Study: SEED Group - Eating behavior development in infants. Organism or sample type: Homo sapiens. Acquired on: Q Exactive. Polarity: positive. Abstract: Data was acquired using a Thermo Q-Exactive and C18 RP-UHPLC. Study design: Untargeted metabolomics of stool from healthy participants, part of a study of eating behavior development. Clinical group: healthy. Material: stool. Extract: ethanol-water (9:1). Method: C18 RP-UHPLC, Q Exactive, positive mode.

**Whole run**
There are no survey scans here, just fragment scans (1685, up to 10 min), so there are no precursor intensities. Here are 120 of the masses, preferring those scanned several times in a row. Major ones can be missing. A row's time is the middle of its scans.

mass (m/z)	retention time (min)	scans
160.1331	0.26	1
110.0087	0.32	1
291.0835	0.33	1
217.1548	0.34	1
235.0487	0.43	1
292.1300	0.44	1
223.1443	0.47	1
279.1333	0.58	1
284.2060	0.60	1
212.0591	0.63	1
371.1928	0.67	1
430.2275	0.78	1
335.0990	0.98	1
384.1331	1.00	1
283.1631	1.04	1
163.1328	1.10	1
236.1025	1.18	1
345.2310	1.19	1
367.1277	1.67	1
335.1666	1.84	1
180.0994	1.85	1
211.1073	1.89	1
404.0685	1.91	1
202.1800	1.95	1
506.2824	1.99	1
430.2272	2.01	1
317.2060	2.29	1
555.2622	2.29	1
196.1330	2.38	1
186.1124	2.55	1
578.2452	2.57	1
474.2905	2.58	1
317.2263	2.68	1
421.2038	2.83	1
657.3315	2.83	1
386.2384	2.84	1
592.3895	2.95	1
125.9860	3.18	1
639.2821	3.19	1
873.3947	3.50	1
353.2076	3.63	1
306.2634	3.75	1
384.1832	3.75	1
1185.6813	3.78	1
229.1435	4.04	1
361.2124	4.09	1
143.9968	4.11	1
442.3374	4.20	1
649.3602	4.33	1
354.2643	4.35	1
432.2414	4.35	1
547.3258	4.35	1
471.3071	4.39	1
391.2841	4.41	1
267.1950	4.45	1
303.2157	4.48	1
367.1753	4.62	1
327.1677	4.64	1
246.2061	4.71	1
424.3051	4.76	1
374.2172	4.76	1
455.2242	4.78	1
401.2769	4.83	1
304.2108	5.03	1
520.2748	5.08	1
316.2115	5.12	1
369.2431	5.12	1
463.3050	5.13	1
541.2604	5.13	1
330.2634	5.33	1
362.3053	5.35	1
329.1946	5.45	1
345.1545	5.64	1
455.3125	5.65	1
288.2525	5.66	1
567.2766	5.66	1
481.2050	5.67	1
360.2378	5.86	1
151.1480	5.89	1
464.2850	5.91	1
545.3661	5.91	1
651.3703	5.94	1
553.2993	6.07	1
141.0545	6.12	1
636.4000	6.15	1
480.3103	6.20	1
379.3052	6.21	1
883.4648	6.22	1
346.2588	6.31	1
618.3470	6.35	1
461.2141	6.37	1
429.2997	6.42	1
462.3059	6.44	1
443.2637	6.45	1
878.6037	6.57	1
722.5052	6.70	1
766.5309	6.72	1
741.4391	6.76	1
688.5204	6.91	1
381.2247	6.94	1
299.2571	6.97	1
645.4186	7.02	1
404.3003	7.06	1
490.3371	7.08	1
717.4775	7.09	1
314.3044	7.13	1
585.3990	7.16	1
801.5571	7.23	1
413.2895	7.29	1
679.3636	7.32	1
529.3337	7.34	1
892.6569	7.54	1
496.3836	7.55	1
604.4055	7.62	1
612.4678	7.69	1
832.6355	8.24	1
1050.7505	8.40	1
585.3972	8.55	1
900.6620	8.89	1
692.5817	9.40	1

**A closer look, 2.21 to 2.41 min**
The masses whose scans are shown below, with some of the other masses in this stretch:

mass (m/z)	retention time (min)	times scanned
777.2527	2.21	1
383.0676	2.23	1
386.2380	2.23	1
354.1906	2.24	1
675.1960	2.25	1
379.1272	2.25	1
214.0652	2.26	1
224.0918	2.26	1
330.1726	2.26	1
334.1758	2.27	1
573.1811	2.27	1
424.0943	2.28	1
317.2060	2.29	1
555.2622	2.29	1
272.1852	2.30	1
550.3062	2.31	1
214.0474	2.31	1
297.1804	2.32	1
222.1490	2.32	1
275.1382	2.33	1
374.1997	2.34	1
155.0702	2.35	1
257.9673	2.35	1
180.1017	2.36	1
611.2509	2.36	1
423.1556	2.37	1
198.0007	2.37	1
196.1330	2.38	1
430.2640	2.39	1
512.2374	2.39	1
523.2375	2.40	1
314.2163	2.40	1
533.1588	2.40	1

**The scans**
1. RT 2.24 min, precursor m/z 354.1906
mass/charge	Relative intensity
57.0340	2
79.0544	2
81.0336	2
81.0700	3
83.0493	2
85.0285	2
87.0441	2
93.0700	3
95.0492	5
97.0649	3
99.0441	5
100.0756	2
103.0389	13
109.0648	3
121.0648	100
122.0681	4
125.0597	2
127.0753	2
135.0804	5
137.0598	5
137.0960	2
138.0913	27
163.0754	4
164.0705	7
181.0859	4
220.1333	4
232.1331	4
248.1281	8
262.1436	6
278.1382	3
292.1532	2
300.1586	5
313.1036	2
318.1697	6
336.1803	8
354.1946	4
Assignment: Fragments: 138.0913 C8H12NO+, 121.0648 C8H9O+. Ion formula C18H28NO6+; adduct and structure open. Estimated probability 0.93. Likely class: Phenols.

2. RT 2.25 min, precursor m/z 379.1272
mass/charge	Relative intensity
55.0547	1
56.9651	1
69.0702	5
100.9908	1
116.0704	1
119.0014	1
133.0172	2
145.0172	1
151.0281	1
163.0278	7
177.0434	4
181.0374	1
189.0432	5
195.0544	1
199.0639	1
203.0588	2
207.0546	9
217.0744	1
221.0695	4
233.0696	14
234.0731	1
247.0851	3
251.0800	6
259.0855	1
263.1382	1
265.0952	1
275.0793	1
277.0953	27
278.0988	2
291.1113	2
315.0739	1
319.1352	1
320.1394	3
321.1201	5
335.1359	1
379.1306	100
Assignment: Likely metal adduct ion. Estimated probability 0.53.

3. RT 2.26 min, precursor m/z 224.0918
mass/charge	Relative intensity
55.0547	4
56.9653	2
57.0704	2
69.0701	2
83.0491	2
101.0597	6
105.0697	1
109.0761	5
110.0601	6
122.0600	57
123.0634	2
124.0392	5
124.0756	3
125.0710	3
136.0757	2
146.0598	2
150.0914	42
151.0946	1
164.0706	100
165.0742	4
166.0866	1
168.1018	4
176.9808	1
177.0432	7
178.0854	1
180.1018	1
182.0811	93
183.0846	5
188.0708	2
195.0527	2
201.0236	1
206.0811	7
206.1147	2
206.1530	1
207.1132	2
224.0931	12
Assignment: Fragments: 206.0811 C11H12NO3+, 182.0811 C9H12NO3+, 164.0706 C9H10NO2+, 150.0914 C9H12NO+, 122.0600 C7H8NO+, 110.0601 C6H8NO+. C11H14NO4+; most likely C11H13NO4 as [M+H]+. No structure assigned. Estimated probability 0.90.

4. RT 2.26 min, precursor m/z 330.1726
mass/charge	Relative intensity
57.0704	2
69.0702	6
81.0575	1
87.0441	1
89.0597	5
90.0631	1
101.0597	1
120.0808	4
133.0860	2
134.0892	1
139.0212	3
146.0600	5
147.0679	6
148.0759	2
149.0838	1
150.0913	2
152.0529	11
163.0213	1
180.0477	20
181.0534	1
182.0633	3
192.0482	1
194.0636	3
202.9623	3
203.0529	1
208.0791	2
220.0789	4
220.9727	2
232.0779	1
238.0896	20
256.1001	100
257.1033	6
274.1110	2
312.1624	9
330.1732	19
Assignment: Peaks explained: 312.1624 C16H26NO3S+, 256.1001 C12H18NO3S+, 180.0477 C9H10NOS+, 152.0529 C8H10NS+. C16H28NO4S+; most likely C16H27NO4S as [M+H]+. No structure assigned. Estimated probability 0.89.

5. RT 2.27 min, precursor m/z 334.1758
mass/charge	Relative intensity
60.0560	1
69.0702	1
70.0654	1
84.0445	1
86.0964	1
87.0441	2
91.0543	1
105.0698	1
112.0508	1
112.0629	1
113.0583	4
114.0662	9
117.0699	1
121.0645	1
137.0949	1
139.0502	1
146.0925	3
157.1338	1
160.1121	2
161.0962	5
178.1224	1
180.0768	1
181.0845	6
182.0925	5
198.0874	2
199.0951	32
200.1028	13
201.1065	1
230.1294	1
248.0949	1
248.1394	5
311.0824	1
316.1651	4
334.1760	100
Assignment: Peaks explained: 248.1394 C13H18N3O2+, 200.1028 C8H14N3O3+, 114.0662 C4H8N3O+. Tentative composition C17H24N3O4+. Estimated probability 0.64.

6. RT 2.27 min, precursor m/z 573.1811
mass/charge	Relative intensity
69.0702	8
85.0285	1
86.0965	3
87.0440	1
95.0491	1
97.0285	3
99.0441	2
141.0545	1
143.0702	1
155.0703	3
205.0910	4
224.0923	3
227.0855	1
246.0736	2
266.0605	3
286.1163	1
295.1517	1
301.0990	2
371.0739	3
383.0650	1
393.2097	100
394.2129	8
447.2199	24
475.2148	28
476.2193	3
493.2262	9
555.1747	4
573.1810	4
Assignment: Assigned product ions: 493.2262 C20H38NaO12+, 475.2148 C20H36NaO11+, 447.2199 C19H36NaO10+. Tentative composition C20H38NaO15S+. Estimated probability 0.61.
Candidates for C20H38O15S [M+Na]+, with the chance of each: O=C(CCC(=O)OS(=O)(=O)O)OCCOCCOCCOCCOCCOCCOCCOCCO (in silico): 0.08; O=C(O)CCC(=O)OCCOCCOCCOCCOCCOCCOCCOCCOS(=O)(=O)O (in silico): 0.06; none of these: 0.86

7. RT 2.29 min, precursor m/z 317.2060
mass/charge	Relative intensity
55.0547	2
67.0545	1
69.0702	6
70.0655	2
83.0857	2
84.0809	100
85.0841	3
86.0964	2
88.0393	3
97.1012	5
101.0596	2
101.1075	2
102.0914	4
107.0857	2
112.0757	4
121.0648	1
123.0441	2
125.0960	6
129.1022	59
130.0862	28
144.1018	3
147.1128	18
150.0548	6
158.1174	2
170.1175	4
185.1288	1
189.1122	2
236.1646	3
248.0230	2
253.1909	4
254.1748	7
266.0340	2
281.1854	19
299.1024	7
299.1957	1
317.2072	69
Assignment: Assigned ions: 130.0862 C6H12NO2+, 129.1022 C6H13N2O+, 84.0809 C5H10N+. C15H29N2O5+; most likely C15H28N2O5 as [M+H]+. No structure assigned. Estimated probability 0.94. Likely class: Carboxylic acids and derivatives.
Candidates for C15H28N2O5 [M+H]+, with the chance of each: 9-[[(1S)-5-amino-1-carboxypentyl]amino]-9-oxononanoic acid, NCCCCC(NC(=O)CCCCCCCC(=O)O)C(=O)O (in silico): 0.17; 9-[[(5S)-5-amino-5-carboxypentyl]amino]-9-oxononanoic acid, NC(CCCCNC(=O)CCCCCCCC(=O)O)C(=O)O: 0.11; none of these: 0.72

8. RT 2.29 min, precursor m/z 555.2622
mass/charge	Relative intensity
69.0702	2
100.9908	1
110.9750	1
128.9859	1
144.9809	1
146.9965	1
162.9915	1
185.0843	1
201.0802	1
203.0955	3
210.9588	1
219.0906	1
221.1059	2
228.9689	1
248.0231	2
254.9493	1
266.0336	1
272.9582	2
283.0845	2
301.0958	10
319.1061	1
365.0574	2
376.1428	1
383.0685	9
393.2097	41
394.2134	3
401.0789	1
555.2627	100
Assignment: C22H44NaO14+; most likely C22H44O14 as [M+Na]+. No structure assigned. This scan alone may not settle the call. Estimated probability 0.73.
Candidates for C22H44O14 [M+Na]+, with the chance of each: OCCOCCOCCOCCOCCOCCOCCOCCOC1OC(CO)C(O)C(O)C1O (in silico): 0.13; none of these: 0.87

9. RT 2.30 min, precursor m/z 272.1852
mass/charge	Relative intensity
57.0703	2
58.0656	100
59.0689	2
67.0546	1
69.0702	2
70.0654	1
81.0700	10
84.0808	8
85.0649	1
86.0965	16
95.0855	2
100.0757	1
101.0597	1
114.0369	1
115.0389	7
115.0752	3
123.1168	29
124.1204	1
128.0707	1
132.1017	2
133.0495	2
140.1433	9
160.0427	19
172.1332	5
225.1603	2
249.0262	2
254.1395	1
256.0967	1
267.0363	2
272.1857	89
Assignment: Fragment formulas: 123.1168 C9H15+, 81.0700 C6H9+, 58.0656 C3H8N+. Level 3: related to the [M+H]+ ion of 2,2,6,6-Tetramethyl-4-piperidinyl methacrylate, C=C(C)C(=O)OC1CC(C)(C)NC(C)(C)C1, with +CH2O2 (+46.0055 Da). Likely C14H25NO4, observed as [M+H]+. The formula is firmer than the structure.

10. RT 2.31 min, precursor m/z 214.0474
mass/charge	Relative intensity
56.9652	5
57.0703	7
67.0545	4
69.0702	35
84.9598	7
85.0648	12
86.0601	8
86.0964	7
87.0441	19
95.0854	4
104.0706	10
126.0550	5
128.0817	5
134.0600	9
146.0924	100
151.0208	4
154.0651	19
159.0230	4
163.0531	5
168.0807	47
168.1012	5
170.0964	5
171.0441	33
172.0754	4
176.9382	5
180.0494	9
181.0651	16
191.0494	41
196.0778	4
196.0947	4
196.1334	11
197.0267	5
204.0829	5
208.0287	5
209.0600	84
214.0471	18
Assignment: Tentative composition C10H9NNaO3+. This ion alone may not settle the call. Much of the strong signal is not assigned to this ion.

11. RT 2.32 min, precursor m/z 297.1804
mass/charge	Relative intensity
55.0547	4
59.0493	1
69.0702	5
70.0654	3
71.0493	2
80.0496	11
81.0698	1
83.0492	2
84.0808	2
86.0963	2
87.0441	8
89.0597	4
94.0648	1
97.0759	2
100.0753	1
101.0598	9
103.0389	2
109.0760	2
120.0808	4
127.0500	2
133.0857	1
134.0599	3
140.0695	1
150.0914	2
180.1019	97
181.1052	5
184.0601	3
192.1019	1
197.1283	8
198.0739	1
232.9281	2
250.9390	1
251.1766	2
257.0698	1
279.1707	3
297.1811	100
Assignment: Ion formula C15H25N2O4+; adduct and structure open. This scan alone may not settle the call. Estimated probability 0.97.

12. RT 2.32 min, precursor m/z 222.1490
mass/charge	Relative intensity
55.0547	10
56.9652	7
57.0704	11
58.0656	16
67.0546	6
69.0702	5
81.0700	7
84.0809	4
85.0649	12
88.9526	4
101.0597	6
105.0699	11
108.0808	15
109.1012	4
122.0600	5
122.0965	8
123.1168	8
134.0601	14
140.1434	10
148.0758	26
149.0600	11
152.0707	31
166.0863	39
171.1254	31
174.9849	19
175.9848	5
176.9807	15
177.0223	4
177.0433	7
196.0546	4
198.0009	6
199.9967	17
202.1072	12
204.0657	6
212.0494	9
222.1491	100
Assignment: Assigned ions: 166.0863 C9H12NO2+, 152.0707 C8H10NO2+, 148.0758 C9H10NO+. Tentative composition C13H20NO2+. Estimated probability 0.76.

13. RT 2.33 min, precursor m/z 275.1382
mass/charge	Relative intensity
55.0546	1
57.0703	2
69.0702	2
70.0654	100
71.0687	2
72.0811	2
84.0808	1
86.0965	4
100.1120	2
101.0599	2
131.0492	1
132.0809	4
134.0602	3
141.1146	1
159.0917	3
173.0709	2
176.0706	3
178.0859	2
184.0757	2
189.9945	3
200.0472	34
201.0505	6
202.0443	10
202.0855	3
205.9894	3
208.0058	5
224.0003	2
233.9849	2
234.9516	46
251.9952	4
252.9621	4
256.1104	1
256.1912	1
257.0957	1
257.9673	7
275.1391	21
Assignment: Tentative composition C15H19N2O3+. Estimated probability 0.51.
Candidates for C15H18N2O3 [M+H]+, with the chance of each: O=C(O)C1Cc2ccccc2CN1C(=O)C1CCCN1: 0.32; none of these: 0.68

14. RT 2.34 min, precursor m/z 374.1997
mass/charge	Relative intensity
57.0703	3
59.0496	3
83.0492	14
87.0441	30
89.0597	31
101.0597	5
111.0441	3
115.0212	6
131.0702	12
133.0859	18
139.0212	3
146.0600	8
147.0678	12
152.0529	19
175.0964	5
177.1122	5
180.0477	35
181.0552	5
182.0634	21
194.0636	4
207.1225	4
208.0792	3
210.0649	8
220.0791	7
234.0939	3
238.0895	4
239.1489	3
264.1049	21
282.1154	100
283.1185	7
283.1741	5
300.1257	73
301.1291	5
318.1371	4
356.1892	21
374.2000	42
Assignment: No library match. Ranked ion formulas (unconfirmed): C18H32NO5S+ 0.35. Losses from the precursor: H2O to 356.1892. By mass alone: 101.0597 C5H9O2+, 89.0597 C4H9O2+, 87.0441 C4H7O2+, 83.0492 C5H7O+. Commonly read as 89.0597 (polyethylene glycol unit), though other structures fit.

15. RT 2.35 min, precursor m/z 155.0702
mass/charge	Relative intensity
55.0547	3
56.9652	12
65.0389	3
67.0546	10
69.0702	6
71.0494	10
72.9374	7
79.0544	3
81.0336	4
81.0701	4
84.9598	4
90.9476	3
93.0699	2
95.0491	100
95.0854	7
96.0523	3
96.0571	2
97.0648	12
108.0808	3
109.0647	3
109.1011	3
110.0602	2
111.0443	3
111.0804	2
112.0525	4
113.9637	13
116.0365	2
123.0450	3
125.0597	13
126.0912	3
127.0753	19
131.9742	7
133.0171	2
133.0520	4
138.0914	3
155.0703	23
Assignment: Assigned ions: 127.0753 C7H11O2+, 125.0597 C7H9O2+, 95.0491 C6H7O+. Ion formula C8H11O3+; adduct and structure open. Estimated probability 1.00.

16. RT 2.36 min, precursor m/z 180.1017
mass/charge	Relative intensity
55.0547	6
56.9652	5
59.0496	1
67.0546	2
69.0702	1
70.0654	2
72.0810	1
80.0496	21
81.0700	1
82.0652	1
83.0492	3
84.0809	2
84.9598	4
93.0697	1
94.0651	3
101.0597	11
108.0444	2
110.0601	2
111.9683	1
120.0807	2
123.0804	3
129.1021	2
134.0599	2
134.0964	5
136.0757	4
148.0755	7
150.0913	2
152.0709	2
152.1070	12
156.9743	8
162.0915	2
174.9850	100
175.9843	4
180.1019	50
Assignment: Assigned product ions: 152.1070 C9H14NO+, 148.0755 C9H10NO+, 101.0597 C5H9O2+, 80.0496 C5H6N+. Ion formula C10H14NO2+; adduct and structure open. Much of the strong signal is not assigned to this ion.

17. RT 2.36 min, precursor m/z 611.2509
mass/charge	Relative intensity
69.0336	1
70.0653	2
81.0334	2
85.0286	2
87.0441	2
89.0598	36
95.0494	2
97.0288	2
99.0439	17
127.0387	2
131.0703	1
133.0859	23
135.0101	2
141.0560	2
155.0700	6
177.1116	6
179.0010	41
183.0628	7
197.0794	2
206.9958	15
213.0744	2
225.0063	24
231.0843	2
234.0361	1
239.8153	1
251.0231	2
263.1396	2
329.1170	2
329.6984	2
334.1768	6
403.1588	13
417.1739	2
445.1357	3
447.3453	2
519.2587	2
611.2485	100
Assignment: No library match. Formula: undetermined. By mass alone: 89.0598 C4H9O2+, 87.0441 C4H7O2+. Commonly read as 89.0598 (polyethylene glycol unit), though other structures fit.

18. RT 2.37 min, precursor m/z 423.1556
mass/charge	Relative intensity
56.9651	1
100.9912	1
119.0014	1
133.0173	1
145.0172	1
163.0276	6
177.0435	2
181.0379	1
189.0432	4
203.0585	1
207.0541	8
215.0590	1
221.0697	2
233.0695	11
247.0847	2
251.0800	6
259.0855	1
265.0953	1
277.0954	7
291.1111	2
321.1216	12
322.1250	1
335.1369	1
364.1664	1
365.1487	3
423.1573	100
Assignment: Likely metal adduct ion. Estimated probability 0.51.

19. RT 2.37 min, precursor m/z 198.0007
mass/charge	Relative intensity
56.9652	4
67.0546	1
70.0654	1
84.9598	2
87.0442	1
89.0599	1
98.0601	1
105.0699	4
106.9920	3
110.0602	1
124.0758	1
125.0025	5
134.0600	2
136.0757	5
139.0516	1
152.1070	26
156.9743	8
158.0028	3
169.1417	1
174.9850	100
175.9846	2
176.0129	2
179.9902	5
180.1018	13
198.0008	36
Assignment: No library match. Formula: undetermined.

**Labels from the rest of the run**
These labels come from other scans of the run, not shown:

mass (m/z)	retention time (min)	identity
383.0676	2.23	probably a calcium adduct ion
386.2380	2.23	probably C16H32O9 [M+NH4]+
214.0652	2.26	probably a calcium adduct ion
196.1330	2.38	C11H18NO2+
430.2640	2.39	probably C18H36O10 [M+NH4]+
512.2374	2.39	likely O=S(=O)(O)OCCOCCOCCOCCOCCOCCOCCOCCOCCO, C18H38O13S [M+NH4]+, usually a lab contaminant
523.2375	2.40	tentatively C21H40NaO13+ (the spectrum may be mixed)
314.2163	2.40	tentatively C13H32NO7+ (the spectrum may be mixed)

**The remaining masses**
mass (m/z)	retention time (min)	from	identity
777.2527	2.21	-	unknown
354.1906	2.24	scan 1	C18H28NO6+
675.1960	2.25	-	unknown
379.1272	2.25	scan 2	probably a metal adduct ion
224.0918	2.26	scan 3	probably C11H13NO4 [M+H]+
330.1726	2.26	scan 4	probably C16H27NO4S [M+H]+
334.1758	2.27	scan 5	tentatively C17H24N3O4+
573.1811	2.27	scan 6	tentatively C20H38NaO15S+
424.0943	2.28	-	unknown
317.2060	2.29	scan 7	probably C15H28N2O5 [M+H]+
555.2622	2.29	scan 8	probably C22H44O14 [M+Na]+
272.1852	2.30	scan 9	probably C14H25NO4 [M+H]+
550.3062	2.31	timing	probably [M+NH4]+ of the molecule that gives 555.2622 (C22H44O14)
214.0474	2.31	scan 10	tentatively C10H9NNaO3+ (the spectrum may be mixed)
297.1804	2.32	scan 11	probably C15H25N2O4+
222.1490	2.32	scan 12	tentatively C13H20NO2+
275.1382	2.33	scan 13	tentatively C15H19N2O3+
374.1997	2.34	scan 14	unknown
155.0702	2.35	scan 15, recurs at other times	C8H11O3+ (perhaps background, or a peak's tail)
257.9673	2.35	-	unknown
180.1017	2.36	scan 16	probably C10H14NO2+ (the spectrum may be mixed)
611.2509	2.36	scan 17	unknown
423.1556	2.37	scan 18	probably a metal adduct ion
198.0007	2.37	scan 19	unknown
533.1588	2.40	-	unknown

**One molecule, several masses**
- At 2.29 min, 2 masses probably come from one molecule, C22H44O14: 555.2622 [M+Na]+ and 550.3062 [M+NH4]+.